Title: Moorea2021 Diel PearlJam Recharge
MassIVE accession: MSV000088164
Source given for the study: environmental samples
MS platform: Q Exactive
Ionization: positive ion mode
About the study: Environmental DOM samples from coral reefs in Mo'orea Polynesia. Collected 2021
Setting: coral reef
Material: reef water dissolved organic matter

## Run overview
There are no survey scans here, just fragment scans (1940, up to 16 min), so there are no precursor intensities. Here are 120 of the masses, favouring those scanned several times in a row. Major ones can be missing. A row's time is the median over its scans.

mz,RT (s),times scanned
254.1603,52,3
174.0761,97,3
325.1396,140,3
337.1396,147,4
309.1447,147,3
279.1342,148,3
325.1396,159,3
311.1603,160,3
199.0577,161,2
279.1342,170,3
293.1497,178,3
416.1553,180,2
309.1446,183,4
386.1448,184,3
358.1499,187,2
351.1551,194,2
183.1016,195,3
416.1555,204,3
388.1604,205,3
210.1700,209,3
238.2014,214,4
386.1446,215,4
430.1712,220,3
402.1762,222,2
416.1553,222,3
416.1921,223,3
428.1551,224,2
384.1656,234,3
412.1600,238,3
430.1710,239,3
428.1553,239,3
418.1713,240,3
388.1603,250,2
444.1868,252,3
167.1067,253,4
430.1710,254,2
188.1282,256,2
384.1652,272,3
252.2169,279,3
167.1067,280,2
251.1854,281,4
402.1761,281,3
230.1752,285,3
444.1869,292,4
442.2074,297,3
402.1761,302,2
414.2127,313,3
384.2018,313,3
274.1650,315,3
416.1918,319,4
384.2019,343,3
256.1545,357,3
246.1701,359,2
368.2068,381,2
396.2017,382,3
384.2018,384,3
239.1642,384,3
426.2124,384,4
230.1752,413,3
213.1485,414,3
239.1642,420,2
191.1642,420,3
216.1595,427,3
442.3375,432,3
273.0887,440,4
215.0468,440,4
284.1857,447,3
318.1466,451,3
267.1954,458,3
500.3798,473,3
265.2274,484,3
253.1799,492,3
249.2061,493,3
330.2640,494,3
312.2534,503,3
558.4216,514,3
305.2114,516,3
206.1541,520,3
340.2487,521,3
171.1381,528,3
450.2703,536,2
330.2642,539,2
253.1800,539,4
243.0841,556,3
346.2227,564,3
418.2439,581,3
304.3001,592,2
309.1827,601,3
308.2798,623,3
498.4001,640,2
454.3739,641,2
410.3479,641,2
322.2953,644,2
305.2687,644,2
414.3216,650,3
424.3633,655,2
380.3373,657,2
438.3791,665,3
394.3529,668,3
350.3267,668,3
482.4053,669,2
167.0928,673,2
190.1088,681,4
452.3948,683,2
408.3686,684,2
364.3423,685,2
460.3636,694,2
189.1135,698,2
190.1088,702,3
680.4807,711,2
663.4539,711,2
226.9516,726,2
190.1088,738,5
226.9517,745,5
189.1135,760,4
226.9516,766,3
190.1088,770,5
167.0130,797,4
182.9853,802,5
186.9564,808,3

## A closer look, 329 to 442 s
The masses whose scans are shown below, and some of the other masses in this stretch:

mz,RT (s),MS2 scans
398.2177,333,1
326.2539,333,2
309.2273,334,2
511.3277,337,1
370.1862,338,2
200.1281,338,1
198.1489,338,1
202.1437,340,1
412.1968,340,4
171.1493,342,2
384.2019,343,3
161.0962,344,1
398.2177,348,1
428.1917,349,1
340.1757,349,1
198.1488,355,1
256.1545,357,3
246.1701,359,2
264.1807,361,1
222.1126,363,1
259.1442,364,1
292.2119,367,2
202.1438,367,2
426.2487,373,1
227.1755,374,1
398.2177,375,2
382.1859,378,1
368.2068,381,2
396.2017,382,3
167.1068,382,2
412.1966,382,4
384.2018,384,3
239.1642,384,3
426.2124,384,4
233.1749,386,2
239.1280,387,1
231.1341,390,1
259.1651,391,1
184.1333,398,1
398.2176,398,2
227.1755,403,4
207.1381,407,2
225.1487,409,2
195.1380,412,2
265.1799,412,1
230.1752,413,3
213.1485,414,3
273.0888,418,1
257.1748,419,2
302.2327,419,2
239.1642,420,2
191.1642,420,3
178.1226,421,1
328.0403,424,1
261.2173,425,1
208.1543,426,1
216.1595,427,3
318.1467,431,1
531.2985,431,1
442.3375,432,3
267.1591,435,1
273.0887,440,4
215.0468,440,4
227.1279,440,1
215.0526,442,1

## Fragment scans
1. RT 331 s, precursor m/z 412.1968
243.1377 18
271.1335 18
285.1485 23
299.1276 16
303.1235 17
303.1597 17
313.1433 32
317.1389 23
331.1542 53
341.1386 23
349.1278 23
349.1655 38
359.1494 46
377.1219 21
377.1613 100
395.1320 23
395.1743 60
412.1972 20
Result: Likely formula C20H26O8 ([M+NH4]+, ion C20H30NO8+).
Peaks:
243.1377: C16H19O2+
271.1335: C17H19O3+
285.1485: C18H21O3+
299.1276: C18H19O4+
303.1235: C17H19O5+
303.1597: C18H23O4+
313.1433: C19H21O4+
317.1389: C18H21O5+
331.1542: C19H23O5+
341.1386: C20H21O5+
349.1278: C18H21O7+
349.1655: C19H25O6+
359.1494: C20H23O6+
412.1972: C20H30NO8+ precursor

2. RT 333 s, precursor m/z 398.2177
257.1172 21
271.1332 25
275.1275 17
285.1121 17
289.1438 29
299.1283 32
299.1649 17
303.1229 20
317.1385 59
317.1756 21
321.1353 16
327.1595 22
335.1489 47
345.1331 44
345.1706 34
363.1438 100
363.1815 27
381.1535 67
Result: Likely formula C20H28O7 ([M+NH4]+, ion C20H32NO7+).
Peaks:
271.1332: C17H19O3+
285.1121: C17H17O4+
289.1438: C17H21O4+
299.1283: C18H19O4+
299.1649: C19H23O3+
303.1229: C17H19O5+
317.1385: C18H21O5+
317.1756: C19H25O4+
327.1595: C20H23O4+
335.1489: C18H23O6+
345.1706: C20H25O5+
363.1815: C20H27O6+

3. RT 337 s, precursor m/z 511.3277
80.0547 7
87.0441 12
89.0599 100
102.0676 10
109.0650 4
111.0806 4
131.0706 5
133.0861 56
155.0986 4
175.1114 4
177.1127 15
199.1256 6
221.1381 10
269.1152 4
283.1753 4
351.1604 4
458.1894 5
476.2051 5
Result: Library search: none. Formula candidates: C28H47O8+, score 0.41. Fragments with one fitting formula: 133.0861 C6H13O3+, 89.0599 C4H9O2+, 87.0441 C4H7O2+. Possible markers: 133.0861 (polyethylene glycol unit), 89.0599 (polyethylene glycol unit).

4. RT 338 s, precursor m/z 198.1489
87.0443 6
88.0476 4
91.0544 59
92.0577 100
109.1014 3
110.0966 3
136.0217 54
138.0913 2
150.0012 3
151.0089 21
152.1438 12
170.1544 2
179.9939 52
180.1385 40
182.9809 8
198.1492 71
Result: Composition C11H20NO2+; not identified further. Some main peaks are unassigned, so the spectrum may be mixed.

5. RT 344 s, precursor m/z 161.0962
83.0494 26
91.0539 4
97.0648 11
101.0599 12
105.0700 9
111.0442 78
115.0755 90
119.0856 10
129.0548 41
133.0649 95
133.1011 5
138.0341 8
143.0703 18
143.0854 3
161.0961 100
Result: Composition C11H13O+; not identified further.

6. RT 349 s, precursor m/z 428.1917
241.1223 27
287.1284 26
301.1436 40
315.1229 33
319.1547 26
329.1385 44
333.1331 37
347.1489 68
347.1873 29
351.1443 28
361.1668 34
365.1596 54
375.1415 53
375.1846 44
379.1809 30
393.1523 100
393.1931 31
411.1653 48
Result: Likely formula C20H26O9 ([M+NH4]+, ion C20H30NO9+).
Peaks:
287.1284: C17H19O4+
301.1436: C18H21O4+
315.1229: C18H19O5+
319.1547: C18H23O5+
329.1385: C19H21O5+
333.1331: C18H21O6+
347.1489: C19H23O6+
351.1443: C18H23O7+
365.1596: C19H25O7+
411.1653: C20H27O9+

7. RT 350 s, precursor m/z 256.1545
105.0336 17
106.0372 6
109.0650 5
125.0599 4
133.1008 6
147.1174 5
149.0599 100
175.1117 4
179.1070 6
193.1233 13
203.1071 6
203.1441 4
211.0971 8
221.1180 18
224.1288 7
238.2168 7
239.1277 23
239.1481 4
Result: Likely formula C13H18O4 ([M+NH4]+, ion C13H22NO4+). Some main peaks are unassigned, so the spectrum may be mixed.

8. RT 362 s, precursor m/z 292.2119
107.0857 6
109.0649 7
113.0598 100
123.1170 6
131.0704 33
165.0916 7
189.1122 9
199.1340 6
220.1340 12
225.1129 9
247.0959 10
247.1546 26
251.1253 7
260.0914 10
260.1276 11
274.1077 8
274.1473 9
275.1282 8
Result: Best ion formula, uncertain: C14H30NO5+.
Peaks:
107.0857: C8H11+
109.0649: C7H9O+
113.0598: C6H9O2+
123.1170: C9H15+
131.0704: C6H11O3+
189.1122: C9H17O4+
199.1340: C11H19O3+
247.1546: C12H23O5+

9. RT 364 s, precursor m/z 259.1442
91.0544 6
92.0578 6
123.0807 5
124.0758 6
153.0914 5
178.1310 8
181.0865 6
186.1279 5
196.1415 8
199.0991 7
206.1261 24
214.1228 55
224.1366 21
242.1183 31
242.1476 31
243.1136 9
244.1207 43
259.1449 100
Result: Likely formula C15H18N2O2 ([M+H]+, ion C15H19N2O2+).
Peaks:
91.0544: C7H7+
123.0807: C8H11O+
124.0758: C7H10NO+
153.0914: C9H13O2+
186.1279: C13H16N+
199.0991: C13H13NO+•
214.1228: C14H16NO+
242.1183: C15H16NO2+
243.1136: C14H15N2O2+
244.1207: C14H16N2O2+•
259.1449: C15H19N2O2+ precursor

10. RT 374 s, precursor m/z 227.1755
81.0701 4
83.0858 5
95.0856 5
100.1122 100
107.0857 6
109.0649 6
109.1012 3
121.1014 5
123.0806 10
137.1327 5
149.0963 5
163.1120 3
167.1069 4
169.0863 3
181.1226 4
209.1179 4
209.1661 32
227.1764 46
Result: Likely formula C12H22N2O2 ([M+H]+, ion C12H23N2O2+). This scan alone may not settle the call.
Structure candidates for C12H22N2O2 [M+H]+, most likely first:
0.27 1,8-diazacyclotetradecane-2,7-dione, O=C1CCCCC(=O)NCCCCCCN1
0.73 other
Peaks:
81.0701: C6H9+
83.0858: C6H11+
95.0856: C7H11+
100.1122: C6H14N+
107.0857: C8H11+
109.0649: C7H9O+
121.1014: C9H13+
123.0806: C8H11O+
137.1327: C10H17+
149.0963: C10H13O+
167.1069: C10H15O2+
181.1226: C11H17O2+
227.1764: C12H23N2O2+ precursor

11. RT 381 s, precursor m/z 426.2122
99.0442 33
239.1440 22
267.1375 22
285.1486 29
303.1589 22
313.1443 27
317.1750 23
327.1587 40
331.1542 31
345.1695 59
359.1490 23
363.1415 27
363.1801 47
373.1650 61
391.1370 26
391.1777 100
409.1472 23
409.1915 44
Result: Likely formula C21H28O8 ([M+NH4]+, ion C21H32NO8+).
Peaks:
99.0442: C5H7O2+
267.1375: C18H19O2+
285.1486: C18H21O3+
303.1589: C18H23O4+
313.1443: C19H21O4+
317.1750: C19H25O4+
327.1587: C20H23O4+
331.1542: C19H23O5+
345.1695: C20H25O5+
359.1490: C20H23O6+
363.1801: C20H27O6+
373.1650: C21H25O6+

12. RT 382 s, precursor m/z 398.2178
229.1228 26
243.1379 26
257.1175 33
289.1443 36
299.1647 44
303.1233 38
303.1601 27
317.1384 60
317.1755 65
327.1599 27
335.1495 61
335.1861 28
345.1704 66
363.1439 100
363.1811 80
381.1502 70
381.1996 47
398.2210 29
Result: Composition C20H32NO7+; not identified further.
Peaks:
289.1443: C17H21O4+
299.1647: C19H23O3+
303.1233: C17H19O5+
303.1601: C18H23O4+
317.1384: C18H21O5+
317.1755: C19H25O4+
327.1599: C20H23O4+
335.1495: C18H23O6+
335.1861: C19H27O5+
345.1704: C20H25O5+
363.1811: C20H27O6+
398.2210: C20H32NO7+ precursor

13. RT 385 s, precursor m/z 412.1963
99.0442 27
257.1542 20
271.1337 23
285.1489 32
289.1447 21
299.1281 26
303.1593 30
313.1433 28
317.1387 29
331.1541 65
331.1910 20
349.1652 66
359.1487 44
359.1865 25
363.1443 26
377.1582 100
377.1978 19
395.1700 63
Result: Likely formula C20H26O8 ([M+NH4]+, ion C20H30NO8+).
Peaks:
99.0442: C5H7O2+
257.1542: C17H21O2+
271.1337: C17H19O3+
285.1489: C18H21O3+
289.1447: C17H21O4+
299.1281: C18H19O4+
303.1593: C18H23O4+
313.1433: C19H21O4+
317.1387: C18H21O5+
331.1541: C19H23O5+
349.1652: C19H25O6+
359.1487: C20H23O6+
363.1443: C19H23O7+
395.1700: C20H27O8+

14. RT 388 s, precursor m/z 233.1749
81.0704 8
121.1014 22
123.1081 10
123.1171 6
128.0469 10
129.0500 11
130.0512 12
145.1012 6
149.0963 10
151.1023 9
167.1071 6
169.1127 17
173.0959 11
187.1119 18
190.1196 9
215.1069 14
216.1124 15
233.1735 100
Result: Composition C12H25O4+; not identified further. This scan alone may not settle the call.

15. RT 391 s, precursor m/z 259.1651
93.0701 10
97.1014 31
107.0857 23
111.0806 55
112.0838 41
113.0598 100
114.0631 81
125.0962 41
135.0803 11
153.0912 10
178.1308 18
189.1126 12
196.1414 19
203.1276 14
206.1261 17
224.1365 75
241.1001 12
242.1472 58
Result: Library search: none. Formula: undetermined. Fragments with one fitting formula: 135.0803 C9H11O+, 125.0962 C8H13O+, 113.0598 C6H9O2+, 111.0806 C7H11O+, 107.0857 C8H11+, 97.1014 C7H13+, 93.0701 C7H9+.

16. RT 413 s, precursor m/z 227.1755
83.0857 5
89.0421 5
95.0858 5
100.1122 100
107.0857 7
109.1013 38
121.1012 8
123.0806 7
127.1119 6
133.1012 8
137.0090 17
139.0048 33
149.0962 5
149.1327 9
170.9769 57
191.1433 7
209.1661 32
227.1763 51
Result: Best ion formula, uncertain: C12H23N2O2+.

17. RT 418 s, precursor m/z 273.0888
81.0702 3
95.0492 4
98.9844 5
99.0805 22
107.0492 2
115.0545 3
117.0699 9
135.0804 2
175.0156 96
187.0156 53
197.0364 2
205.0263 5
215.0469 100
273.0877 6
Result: Best ion formula, uncertain: C12H18O5P+.
Peaks:
98.9844: H4O4P+
99.0805: C6H11O+
117.0699: C9H9+
175.0156: C6H8O4P+
187.0156: C7H8O4P+
205.0263: C7H10O5P+
215.0469: C9H12O4P+
273.0877: C12H18O5P+ precursor

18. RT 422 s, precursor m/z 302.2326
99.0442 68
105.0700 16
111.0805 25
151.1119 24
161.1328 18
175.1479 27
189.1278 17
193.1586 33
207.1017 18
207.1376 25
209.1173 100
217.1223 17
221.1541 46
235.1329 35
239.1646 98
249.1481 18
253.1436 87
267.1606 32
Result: Best ion formula, uncertain: C16H32NO4+. This scan alone may not settle the call.
Peaks:
99.0442: C5H7O2+
105.0700: C8H9+
111.0805: C7H11O+
151.1119: C10H15O+
161.1328: C12H17+
175.1479: C13H19+
189.1278: C13H17O+
193.1586: C13H21O+
207.1376: C13H19O2+
221.1541: C14H21O2+
239.1646: C14H23O3+

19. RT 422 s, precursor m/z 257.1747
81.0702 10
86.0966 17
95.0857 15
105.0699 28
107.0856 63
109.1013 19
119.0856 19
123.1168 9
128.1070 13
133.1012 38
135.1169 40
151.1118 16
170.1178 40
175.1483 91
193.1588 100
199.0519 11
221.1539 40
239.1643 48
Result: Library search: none. Formula: undetermined. Mass differences fit H2O to 239.1643, 2 H2O to 221.1539, CH2O2 + H2O to 193.1588. Fragments with one fitting formula: 151.1118 C10H15O+, 135.1169 C10H15+, 123.1168 C9H15+, 109.1013 C8H13+, 107.0856 C8H11+, 95.0857 C7H11+, 86.0966 C5H12N+, 81.0702 C6H9+. Possible markers: 86.0966 (leucine or isoleucine immonium).

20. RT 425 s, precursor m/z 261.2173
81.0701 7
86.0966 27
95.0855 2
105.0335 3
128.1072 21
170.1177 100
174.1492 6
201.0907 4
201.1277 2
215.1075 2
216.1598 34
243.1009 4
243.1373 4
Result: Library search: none. Formula candidates: C13H29N2O3+, score 0.18. Mass differences fit C2H7N to 216.1598. Fragments with one fitting formula: 174.1492 C9H20NO2+, 128.1072 C7H14NO+, 86.0966 C5H12N+, 81.0701 C6H9+. Possible markers: 86.0966 (leucine or isoleucine immonium).

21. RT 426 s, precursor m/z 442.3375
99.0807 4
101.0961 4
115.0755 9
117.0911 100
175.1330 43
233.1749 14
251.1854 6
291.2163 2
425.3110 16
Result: [M+NH4]+ of C21H44O8, probably PPG (7), CC(O)COC(C)COC(C)COC(C)COC(C)COC(C)COC(C)CO. Likely class: Organooxygen compounds.
Structure candidates for C21H44O8 [M+NH4]+, most likely first:
0.76 PPG (7), CC(O)COC(C)COC(C)COC(C)COC(C)COC(C)COC(C)CO
0.04 CC(O)COCC(C)OCC(C)OCC(C)OCC(C)OCC(C)OCC(C)O
0.20 other
Peaks:
115.0755: C6H11O2+
117.0911: C6H13O2+
175.1330: C9H19O3+
233.1749: C12H25O4+
251.1854: C12H27O5+
425.3110: C21H45O8+

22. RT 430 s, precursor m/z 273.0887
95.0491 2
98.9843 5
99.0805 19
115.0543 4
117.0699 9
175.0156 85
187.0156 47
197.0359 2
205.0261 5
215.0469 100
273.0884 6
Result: Best ion formula, uncertain: C12H18O5P+.
Peaks:
98.9843: H4O4P+
99.0805: C6H11O+
117.0699: C9H9+
175.0156: C6H8O4P+
187.0156: C7H8O4P+
205.0261: C7H10O5P+
215.0469: C9H12O4P+
273.0884: C12H18O5P+ precursor

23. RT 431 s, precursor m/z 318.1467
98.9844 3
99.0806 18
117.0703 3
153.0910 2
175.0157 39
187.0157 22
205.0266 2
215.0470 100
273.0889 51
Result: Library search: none. Formula candidates: C14H25NO5P+, score 0.74; C19H21NNaO2+, score 0.10. The first would be C14H24NO5P as [M+H]+. Assuming C14H25NO5P+: peaks explained: 273.0889 C12H18O5P+, 215.0470 C9H12O4P+, 187.0157 C7H8O4P+, 175.0157 C6H8O4P+, 99.0806 C6H11O+. Mass differences fit C2H7N to 273.0889.

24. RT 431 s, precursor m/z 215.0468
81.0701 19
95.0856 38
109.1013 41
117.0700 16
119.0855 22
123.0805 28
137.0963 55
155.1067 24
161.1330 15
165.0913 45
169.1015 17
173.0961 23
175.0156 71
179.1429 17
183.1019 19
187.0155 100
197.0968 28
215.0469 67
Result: Likely formula C9H11O4P ([M+H]+, ion C9H12O4P+).
Peaks:
81.0701: C6H9+
95.0856: C7H11+
117.0700: C9H9+
119.0855: C9H11+
123.0805: C8H11O+
175.0156: C6H8O4P+
187.0155: C7H8O4P+
215.0469: C9H12O4P+ precursor

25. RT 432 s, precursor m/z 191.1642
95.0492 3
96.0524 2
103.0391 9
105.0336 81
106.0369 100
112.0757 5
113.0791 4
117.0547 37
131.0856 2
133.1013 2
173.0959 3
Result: Composition C10H23O3+; not identified further. This scan alone may not settle the call.

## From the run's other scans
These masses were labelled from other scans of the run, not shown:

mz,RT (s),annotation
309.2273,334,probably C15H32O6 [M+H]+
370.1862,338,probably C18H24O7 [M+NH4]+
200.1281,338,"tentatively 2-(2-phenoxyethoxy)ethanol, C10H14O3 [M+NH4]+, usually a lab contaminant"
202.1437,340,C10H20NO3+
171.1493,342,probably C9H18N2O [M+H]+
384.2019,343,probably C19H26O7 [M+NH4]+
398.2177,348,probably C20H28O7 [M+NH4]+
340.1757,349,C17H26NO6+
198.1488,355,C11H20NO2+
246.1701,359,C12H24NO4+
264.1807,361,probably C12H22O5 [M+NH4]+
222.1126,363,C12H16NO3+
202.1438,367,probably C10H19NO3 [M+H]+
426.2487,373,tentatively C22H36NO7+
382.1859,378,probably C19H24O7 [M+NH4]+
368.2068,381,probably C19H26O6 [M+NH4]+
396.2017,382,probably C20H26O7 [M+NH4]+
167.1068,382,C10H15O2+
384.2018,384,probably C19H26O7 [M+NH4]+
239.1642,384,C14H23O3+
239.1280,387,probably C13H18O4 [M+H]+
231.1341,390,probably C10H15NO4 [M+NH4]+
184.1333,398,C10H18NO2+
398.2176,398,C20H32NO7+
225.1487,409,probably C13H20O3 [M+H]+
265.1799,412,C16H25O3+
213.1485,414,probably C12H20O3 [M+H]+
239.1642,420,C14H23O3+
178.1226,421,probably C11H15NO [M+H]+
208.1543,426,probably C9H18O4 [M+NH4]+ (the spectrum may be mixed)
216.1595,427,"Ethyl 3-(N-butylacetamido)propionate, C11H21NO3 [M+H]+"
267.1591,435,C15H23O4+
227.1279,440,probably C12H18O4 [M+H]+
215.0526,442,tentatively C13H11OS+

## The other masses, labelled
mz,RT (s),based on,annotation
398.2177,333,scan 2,probably C20H28O7 [M+NH4]+
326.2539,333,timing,probably [M+NH4]+ of the molecule that gives 309.2273 (C15H32O6)
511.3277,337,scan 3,unknown
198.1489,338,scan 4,probably C11H20NO2+ (the spectrum may be mixed)
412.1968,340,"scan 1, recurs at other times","probably C20H26O8 [M+NH4]+ (perhaps background, or a peak's tail)"
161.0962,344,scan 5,probably C11H13O+
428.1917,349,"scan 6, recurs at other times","probably C20H26O9 [M+NH4]+ (perhaps background, or a peak's tail)"
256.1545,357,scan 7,probably C13H18O4 [M+NH4]+ (the spectrum may be mixed)
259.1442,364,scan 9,probably C15H18N2O2 [M+H]+
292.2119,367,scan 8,tentatively C14H30NO5+
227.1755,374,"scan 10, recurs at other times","probably C12H22N2O2 [M+H]+ (perhaps background, or a peak's tail)"
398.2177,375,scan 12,C20H32NO7+
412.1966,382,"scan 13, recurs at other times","probably C20H26O8 [M+NH4]+ (perhaps background, or a peak's tail)"
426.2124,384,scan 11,probably C21H28O8 [M+NH4]+
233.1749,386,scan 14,probably C12H25O4+
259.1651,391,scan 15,unknown
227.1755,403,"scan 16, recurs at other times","tentatively C12H23N2O2+ (perhaps background, or a peak's tail)"
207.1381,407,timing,probably [M+H-H2O]+ of the molecule that gives 225.1487 (C13H20O3)
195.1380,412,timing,probably [M+H-H2O]+ of the molecule that gives 213.1485 (C12H20O3)
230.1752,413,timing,probably [M+NH4]+ of the molecule that gives 213.1485 (C12H20O3)
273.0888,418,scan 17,tentatively C12H18O5P+
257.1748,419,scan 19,unknown
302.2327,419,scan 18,tentatively C16H32NO4+
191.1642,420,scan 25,probably C10H23O3+
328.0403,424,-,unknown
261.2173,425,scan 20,unknown
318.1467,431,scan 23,unknown
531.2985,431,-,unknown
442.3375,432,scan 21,"likely PPG (7), C21H44O8 [M+NH4]+, usually a lab contaminant"
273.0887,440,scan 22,tentatively C12H18O5P+
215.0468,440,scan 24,probably C9H11O4P [M+H]+

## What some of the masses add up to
- At 334 s, 2 masses probably come from one molecule, C15H32O6: 309.2273 [M+H]+ and 326.2539 [M+NH4]+.
- At 409 s, 2 masses probably come from one molecule, C13H20O3: 225.1487 [M+H]+ and 207.1381 [M+H-H2O]+.
- At 414 s, 3 masses probably come from one molecule, C12H20O3: 213.1485 [M+H]+, 230.1752 [M+NH4]+ and 195.1380 [M+H-H2O]+.